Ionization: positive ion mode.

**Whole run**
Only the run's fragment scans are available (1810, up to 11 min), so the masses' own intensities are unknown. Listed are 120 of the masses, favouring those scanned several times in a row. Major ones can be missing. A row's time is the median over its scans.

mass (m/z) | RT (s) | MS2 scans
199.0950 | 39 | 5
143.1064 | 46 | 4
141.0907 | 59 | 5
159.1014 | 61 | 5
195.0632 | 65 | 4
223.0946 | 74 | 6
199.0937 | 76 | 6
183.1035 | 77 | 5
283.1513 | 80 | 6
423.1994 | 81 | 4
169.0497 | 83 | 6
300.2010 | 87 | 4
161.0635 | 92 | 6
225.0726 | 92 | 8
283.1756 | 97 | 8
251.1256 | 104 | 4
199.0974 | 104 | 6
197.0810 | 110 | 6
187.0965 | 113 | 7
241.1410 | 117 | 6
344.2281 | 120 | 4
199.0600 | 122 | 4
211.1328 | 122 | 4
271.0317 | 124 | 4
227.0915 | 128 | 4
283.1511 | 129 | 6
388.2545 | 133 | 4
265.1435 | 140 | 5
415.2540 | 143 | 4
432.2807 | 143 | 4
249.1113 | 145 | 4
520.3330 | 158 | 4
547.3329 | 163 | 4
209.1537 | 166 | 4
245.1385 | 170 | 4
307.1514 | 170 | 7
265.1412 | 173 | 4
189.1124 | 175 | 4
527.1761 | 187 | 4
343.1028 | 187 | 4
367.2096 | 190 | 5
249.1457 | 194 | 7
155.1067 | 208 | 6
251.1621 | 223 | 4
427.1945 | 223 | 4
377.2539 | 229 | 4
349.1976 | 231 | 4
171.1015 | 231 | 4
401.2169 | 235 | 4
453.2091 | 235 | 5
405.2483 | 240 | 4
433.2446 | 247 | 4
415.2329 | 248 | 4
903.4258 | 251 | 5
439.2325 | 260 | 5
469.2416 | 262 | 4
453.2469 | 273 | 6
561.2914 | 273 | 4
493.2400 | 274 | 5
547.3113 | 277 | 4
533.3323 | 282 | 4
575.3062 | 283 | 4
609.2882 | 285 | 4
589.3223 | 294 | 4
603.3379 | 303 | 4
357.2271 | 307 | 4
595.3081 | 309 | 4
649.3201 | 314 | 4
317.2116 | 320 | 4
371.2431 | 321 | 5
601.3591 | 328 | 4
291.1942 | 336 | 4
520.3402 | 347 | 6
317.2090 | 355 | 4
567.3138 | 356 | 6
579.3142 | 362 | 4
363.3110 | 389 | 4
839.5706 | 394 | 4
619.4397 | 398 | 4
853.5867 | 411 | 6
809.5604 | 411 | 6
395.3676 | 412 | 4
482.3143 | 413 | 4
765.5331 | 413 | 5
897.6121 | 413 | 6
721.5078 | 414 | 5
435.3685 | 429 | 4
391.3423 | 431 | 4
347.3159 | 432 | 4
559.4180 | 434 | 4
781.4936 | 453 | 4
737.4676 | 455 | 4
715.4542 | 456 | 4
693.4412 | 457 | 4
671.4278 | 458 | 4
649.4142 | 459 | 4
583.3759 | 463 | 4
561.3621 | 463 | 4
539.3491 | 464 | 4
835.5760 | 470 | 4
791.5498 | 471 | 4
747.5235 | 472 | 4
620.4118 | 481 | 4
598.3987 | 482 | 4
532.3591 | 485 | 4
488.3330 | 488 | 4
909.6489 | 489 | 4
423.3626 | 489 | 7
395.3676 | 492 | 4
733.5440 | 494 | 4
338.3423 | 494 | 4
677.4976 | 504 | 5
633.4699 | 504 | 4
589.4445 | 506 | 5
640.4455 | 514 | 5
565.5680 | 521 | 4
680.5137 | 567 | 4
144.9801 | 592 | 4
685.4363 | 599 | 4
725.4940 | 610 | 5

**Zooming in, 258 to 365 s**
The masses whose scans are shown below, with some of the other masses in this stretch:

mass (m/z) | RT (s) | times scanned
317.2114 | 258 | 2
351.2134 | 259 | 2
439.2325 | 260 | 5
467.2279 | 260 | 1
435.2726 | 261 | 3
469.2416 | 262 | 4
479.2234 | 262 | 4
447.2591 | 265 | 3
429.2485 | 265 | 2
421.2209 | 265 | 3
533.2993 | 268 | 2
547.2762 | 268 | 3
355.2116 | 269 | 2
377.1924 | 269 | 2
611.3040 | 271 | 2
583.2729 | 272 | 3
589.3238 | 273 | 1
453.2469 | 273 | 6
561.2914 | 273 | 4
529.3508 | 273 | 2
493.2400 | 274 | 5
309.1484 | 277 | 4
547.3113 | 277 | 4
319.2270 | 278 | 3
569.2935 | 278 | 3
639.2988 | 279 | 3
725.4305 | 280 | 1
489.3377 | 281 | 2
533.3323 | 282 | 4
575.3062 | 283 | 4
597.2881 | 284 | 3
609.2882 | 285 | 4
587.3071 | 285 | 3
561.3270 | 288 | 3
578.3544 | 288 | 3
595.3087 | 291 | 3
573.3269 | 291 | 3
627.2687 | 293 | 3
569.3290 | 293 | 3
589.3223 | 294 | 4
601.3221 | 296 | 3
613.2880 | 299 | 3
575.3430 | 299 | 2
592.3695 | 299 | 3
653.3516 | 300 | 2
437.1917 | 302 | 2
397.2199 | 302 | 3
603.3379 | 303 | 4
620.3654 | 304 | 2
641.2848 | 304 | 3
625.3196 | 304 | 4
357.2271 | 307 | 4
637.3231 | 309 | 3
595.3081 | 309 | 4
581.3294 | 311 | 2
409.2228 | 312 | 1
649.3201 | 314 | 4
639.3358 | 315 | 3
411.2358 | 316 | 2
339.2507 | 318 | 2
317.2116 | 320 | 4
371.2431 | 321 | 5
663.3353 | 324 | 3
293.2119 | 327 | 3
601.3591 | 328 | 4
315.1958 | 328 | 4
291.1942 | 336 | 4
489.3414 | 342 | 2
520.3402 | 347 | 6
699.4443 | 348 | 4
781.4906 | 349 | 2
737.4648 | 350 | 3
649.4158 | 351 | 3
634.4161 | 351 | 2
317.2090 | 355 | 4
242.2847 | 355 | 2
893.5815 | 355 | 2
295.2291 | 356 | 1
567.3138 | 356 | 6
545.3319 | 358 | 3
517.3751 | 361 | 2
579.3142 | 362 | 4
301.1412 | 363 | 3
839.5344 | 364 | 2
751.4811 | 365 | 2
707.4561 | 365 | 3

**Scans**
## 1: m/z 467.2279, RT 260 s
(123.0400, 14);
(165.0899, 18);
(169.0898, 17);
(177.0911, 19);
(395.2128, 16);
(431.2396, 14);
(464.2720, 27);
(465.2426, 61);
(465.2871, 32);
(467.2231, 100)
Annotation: Unknown.

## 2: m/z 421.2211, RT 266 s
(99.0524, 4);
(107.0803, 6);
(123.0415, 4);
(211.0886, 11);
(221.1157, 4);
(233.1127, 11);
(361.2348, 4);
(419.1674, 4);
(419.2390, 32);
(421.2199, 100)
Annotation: Tentative composition C21H34NaO7+. This scan alone may not settle the call.

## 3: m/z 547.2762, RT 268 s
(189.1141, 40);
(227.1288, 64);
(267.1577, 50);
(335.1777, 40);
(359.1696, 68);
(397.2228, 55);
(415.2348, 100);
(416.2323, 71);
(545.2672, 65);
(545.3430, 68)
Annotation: Ranked ion formulas (unconfirmed): C27H39N4O8+ 0.15. Precursor loses C5H8O4 to 415.2348.

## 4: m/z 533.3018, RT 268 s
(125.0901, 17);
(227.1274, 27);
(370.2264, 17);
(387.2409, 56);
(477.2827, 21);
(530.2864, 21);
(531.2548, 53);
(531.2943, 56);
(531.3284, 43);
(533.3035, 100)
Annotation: Unassigned.

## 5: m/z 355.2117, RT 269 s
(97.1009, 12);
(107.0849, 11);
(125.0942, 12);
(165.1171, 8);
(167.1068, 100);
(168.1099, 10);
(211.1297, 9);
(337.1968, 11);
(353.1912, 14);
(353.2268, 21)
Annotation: Tentative composition C19H31O6+. This scan alone may not settle the call.
Peaks: m/z 97.1009 C7H13+ | m/z 107.0849 C8H11+ | m/z 167.1068 C10H15O2+

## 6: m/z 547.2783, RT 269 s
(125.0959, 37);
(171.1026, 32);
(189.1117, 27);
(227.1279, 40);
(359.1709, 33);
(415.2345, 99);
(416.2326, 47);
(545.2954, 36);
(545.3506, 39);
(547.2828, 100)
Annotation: Precursor loses C5H8O4 to 415.2345. Low-mass fragments fit 125.0959 C8H13O+.

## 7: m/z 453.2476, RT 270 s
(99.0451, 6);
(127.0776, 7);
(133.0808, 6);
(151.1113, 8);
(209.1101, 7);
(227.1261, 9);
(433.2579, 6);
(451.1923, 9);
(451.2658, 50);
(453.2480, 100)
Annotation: Low-mass fragments fit 151.1113 C10H15O+.

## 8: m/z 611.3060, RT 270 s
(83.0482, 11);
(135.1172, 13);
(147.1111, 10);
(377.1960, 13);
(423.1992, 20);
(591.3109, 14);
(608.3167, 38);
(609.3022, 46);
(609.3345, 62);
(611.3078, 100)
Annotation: Low-mass fragments fit 135.1172 C10H15+.

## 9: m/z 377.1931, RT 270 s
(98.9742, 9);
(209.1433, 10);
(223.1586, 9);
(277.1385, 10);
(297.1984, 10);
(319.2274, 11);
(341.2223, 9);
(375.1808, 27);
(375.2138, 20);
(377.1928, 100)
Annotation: Tentative composition C19H30NaO6+. This ion alone may not settle the call.

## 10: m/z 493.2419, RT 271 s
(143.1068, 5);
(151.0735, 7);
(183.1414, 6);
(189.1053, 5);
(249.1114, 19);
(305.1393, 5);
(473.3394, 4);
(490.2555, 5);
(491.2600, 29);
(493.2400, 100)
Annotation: Low-mass fragments fit 143.1068 C8H15O2+.

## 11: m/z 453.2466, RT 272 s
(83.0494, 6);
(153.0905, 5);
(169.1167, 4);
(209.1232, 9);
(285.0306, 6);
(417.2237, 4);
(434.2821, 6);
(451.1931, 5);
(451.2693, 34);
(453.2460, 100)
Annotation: Precursor loses 2 H2O to 417.2237. Low-mass fragments fit 83.0494 C5H7O+.

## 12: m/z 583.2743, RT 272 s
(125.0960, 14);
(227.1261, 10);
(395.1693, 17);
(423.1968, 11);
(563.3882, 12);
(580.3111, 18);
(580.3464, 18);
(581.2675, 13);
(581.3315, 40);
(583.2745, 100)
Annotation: Low-mass fragments fit 125.0960 C8H13O+.

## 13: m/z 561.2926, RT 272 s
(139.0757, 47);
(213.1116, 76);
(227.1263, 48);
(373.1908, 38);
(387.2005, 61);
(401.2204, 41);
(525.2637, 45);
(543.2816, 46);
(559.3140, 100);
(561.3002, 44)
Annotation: Precursor loses H2O to 543.2816. Low-mass fragments fit 139.0757 C8H11O2+.

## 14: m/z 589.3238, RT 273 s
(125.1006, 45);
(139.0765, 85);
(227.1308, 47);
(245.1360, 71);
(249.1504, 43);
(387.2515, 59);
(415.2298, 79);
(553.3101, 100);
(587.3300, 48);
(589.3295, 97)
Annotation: No confident match or formula.

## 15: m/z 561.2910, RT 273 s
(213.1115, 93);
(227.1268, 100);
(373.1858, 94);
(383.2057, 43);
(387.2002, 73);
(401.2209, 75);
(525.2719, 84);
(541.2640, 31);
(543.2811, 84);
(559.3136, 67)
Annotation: Ranked ion formulas (unconfirmed): C28H41N4O8+ 0.15. Precursor loses H2O to 543.2811.

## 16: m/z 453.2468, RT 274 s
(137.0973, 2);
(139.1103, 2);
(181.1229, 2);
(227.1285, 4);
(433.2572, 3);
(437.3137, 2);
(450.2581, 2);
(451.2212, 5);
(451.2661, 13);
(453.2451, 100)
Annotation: No annotation.

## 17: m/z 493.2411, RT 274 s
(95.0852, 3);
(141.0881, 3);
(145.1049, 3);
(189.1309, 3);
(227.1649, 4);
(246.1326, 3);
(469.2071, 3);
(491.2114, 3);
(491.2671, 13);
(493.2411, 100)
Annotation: Tentative composition C24H38NaO9+. This ion alone may not settle the call.

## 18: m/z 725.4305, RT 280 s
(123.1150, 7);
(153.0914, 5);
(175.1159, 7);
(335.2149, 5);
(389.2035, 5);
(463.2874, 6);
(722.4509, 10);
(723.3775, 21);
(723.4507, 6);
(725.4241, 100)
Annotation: Low-mass fragments fit 153.0914 C9H13O2+.

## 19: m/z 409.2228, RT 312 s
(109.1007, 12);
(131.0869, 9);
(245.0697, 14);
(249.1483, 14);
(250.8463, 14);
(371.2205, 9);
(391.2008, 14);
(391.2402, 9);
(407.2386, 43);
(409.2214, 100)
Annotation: Low-mass fragments fit 109.1007 C8H13+.

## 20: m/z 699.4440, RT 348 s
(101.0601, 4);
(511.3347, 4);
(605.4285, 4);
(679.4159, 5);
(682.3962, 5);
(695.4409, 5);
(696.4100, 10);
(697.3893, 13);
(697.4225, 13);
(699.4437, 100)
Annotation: Low-mass fragments fit 101.0601 C5H9O2+.

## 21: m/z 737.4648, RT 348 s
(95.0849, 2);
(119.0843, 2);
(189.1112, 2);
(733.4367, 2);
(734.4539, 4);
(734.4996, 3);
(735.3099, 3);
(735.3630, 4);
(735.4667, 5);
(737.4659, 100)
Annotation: Low-mass fragments fit 95.0849 C7H11+.

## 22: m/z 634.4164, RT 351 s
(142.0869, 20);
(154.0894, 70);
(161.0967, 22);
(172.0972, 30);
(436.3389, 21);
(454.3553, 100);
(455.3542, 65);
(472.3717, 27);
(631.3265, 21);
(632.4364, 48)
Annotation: Low-mass fragments fit 172.0972 C8H14NO3+.

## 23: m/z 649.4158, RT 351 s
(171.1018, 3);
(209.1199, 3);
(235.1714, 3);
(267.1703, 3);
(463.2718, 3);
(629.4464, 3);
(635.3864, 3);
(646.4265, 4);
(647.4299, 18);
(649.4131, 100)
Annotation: Low-mass fragments fit 171.1018 C9H15O3+.

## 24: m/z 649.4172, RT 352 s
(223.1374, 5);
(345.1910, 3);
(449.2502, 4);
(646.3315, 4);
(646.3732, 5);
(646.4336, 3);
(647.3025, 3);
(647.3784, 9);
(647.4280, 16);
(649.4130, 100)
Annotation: Unassigned.

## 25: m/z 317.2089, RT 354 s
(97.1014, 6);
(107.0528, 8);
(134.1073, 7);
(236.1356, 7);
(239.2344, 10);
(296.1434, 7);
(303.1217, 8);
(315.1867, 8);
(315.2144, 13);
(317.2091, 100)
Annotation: Tentative composition C18H30NaO3+. This scan alone may not settle the call.

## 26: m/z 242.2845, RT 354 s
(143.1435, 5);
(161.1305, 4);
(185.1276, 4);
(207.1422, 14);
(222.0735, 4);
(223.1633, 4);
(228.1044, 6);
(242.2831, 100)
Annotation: Tentative composition C16H36N+.

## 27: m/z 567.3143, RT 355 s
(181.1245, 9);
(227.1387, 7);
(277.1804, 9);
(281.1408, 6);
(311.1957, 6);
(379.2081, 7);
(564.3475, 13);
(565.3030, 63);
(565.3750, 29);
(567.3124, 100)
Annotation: The ion is C28H48NaO10+. This ion alone may not settle the call.

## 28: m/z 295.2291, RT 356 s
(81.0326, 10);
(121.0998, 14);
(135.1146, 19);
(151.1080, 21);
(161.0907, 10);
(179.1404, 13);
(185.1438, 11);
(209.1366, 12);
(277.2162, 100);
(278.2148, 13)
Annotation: No annotation.

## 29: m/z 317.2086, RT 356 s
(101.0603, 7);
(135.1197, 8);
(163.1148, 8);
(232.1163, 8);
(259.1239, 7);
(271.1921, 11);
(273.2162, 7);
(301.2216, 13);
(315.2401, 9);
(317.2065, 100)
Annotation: Tentative composition C18H30NaO3+. This scan alone may not settle the call.

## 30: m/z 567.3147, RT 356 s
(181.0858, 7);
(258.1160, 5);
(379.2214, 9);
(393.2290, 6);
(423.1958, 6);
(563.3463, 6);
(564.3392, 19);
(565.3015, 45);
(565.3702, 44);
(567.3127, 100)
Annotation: The ion is C28H48NaO10+. This ion alone may not settle the call.

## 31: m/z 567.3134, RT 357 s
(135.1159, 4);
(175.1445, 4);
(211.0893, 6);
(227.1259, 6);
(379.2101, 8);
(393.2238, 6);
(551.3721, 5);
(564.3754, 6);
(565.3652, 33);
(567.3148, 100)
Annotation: The ion is C28H48NaO10+. This ion alone may not settle the call.

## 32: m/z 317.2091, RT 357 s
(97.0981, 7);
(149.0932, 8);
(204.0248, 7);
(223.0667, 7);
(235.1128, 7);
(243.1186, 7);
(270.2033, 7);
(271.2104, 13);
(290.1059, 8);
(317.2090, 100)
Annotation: Tentative composition C18H30NaO3+. This scan alone may not settle the call.

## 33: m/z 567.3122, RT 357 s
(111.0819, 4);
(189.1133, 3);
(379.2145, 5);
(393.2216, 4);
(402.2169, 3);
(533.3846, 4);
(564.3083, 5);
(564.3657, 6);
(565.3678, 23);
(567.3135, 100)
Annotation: The ion is C28H48NaO10+. This ion alone may not settle the call.

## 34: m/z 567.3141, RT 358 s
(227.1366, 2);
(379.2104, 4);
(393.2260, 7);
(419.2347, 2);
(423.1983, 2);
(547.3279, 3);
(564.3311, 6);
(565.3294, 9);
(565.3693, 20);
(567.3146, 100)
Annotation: Tentative composition C28H48NaO10+.

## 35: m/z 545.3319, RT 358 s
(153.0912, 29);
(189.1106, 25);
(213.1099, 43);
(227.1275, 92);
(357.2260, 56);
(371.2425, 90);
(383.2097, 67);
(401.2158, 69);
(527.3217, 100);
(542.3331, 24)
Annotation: Tentative composition C28H49O10+.
Peaks: m/z 153.0912 C9H13O2+ | m/z 227.1275 C12H19O4+ | m/z 357.2260 C19H33O6+ | m/z 371.2425 C20H35O6+ | m/z 401.2158 C20H33O8+ | m/z 527.3217 C28H47O9+

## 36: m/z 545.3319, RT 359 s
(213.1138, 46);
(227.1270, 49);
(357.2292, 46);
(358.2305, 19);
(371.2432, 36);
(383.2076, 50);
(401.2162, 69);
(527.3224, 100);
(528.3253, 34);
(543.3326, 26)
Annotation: Tentative composition C28H49O10+.
Peaks: m/z 227.1270 C12H19O4+ | m/z 371.2432 C20H35O6+ | m/z 383.2076 C20H31O7+ | m/z 401.2162 C20H33O8+ | m/z 527.3224 C28H47O9+

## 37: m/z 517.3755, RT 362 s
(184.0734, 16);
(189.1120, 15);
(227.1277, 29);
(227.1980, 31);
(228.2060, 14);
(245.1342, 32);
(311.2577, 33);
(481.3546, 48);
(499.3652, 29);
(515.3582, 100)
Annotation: Ranked ion formulas (unconfirmed): C29H49N4O4+ 0.09. Precursor loses H2O to 499.3652, 2 H2O to 481.3546.

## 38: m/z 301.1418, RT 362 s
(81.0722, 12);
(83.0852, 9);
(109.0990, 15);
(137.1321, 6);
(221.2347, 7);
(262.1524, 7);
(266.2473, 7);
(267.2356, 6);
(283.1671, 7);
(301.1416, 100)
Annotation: Tentative composition C16H22NaO4+. This scan alone may not settle the call.

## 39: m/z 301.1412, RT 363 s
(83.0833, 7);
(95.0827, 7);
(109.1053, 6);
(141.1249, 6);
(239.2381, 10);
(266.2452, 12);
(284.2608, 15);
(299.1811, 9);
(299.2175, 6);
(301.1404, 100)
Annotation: Tentative composition C16H22NaO4+. This scan alone may not settle the call.

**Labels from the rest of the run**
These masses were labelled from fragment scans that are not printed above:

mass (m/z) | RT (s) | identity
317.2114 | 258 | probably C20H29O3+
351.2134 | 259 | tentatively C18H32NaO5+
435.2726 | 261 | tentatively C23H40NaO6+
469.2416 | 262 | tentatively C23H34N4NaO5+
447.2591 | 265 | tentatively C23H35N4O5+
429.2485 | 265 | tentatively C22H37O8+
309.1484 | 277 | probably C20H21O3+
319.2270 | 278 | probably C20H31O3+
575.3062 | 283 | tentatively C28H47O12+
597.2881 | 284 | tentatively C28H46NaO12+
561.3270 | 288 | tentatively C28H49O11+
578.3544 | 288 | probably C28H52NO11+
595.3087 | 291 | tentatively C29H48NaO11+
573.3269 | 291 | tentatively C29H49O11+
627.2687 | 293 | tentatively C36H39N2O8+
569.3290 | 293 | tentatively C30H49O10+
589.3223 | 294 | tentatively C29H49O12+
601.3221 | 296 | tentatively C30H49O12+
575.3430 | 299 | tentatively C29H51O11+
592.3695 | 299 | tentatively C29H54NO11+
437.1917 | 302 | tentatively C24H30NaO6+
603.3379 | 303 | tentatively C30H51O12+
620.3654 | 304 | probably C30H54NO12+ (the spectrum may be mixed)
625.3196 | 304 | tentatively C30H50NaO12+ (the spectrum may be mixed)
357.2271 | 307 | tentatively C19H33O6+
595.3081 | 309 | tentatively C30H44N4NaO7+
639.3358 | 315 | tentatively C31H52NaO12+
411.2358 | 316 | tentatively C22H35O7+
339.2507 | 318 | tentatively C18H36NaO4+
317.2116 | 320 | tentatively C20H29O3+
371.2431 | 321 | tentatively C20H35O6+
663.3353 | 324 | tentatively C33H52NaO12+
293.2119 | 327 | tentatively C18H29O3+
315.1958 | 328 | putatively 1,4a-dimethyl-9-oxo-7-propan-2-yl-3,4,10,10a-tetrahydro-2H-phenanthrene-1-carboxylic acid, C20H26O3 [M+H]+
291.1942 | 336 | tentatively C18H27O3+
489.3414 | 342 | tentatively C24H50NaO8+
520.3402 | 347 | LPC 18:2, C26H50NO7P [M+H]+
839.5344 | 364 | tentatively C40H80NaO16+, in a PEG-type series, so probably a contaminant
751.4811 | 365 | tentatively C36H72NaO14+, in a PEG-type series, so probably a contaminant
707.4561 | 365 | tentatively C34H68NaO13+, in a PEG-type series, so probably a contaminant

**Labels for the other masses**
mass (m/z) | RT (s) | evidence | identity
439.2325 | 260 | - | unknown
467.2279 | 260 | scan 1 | unknown
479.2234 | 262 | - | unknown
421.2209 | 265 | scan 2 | tentatively C21H34NaO7+
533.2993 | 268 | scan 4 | unknown
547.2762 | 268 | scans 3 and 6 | unknown
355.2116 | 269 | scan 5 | tentatively C19H31O6+
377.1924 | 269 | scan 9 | tentatively C19H30NaO6+
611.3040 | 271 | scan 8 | unknown
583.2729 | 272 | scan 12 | unknown
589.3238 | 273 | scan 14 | unknown
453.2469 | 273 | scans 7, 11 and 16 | unknown
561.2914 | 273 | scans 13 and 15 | unknown
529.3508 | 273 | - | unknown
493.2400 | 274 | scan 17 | tentatively C24H38NaO9+
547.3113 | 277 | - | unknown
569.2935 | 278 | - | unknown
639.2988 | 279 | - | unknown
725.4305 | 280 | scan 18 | unknown
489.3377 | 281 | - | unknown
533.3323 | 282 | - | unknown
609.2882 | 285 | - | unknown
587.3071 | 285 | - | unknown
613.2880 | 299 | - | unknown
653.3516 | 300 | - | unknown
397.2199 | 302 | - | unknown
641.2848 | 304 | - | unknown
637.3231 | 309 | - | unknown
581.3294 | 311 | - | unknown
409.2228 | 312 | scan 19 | unknown
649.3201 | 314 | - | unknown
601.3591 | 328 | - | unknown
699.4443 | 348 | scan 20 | unknown
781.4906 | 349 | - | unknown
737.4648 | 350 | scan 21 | unknown
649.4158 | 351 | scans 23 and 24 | unknown
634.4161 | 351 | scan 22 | unknown
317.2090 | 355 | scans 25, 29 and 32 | tentatively C18H30NaO3+
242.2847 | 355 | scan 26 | tentatively C16H36N+
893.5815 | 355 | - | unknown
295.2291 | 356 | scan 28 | unknown
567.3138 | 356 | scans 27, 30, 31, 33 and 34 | probably C28H48NaO10+
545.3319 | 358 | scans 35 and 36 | tentatively C28H49O10+
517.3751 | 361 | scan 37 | unknown
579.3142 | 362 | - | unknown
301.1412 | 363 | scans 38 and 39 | tentatively C16H22NaO4+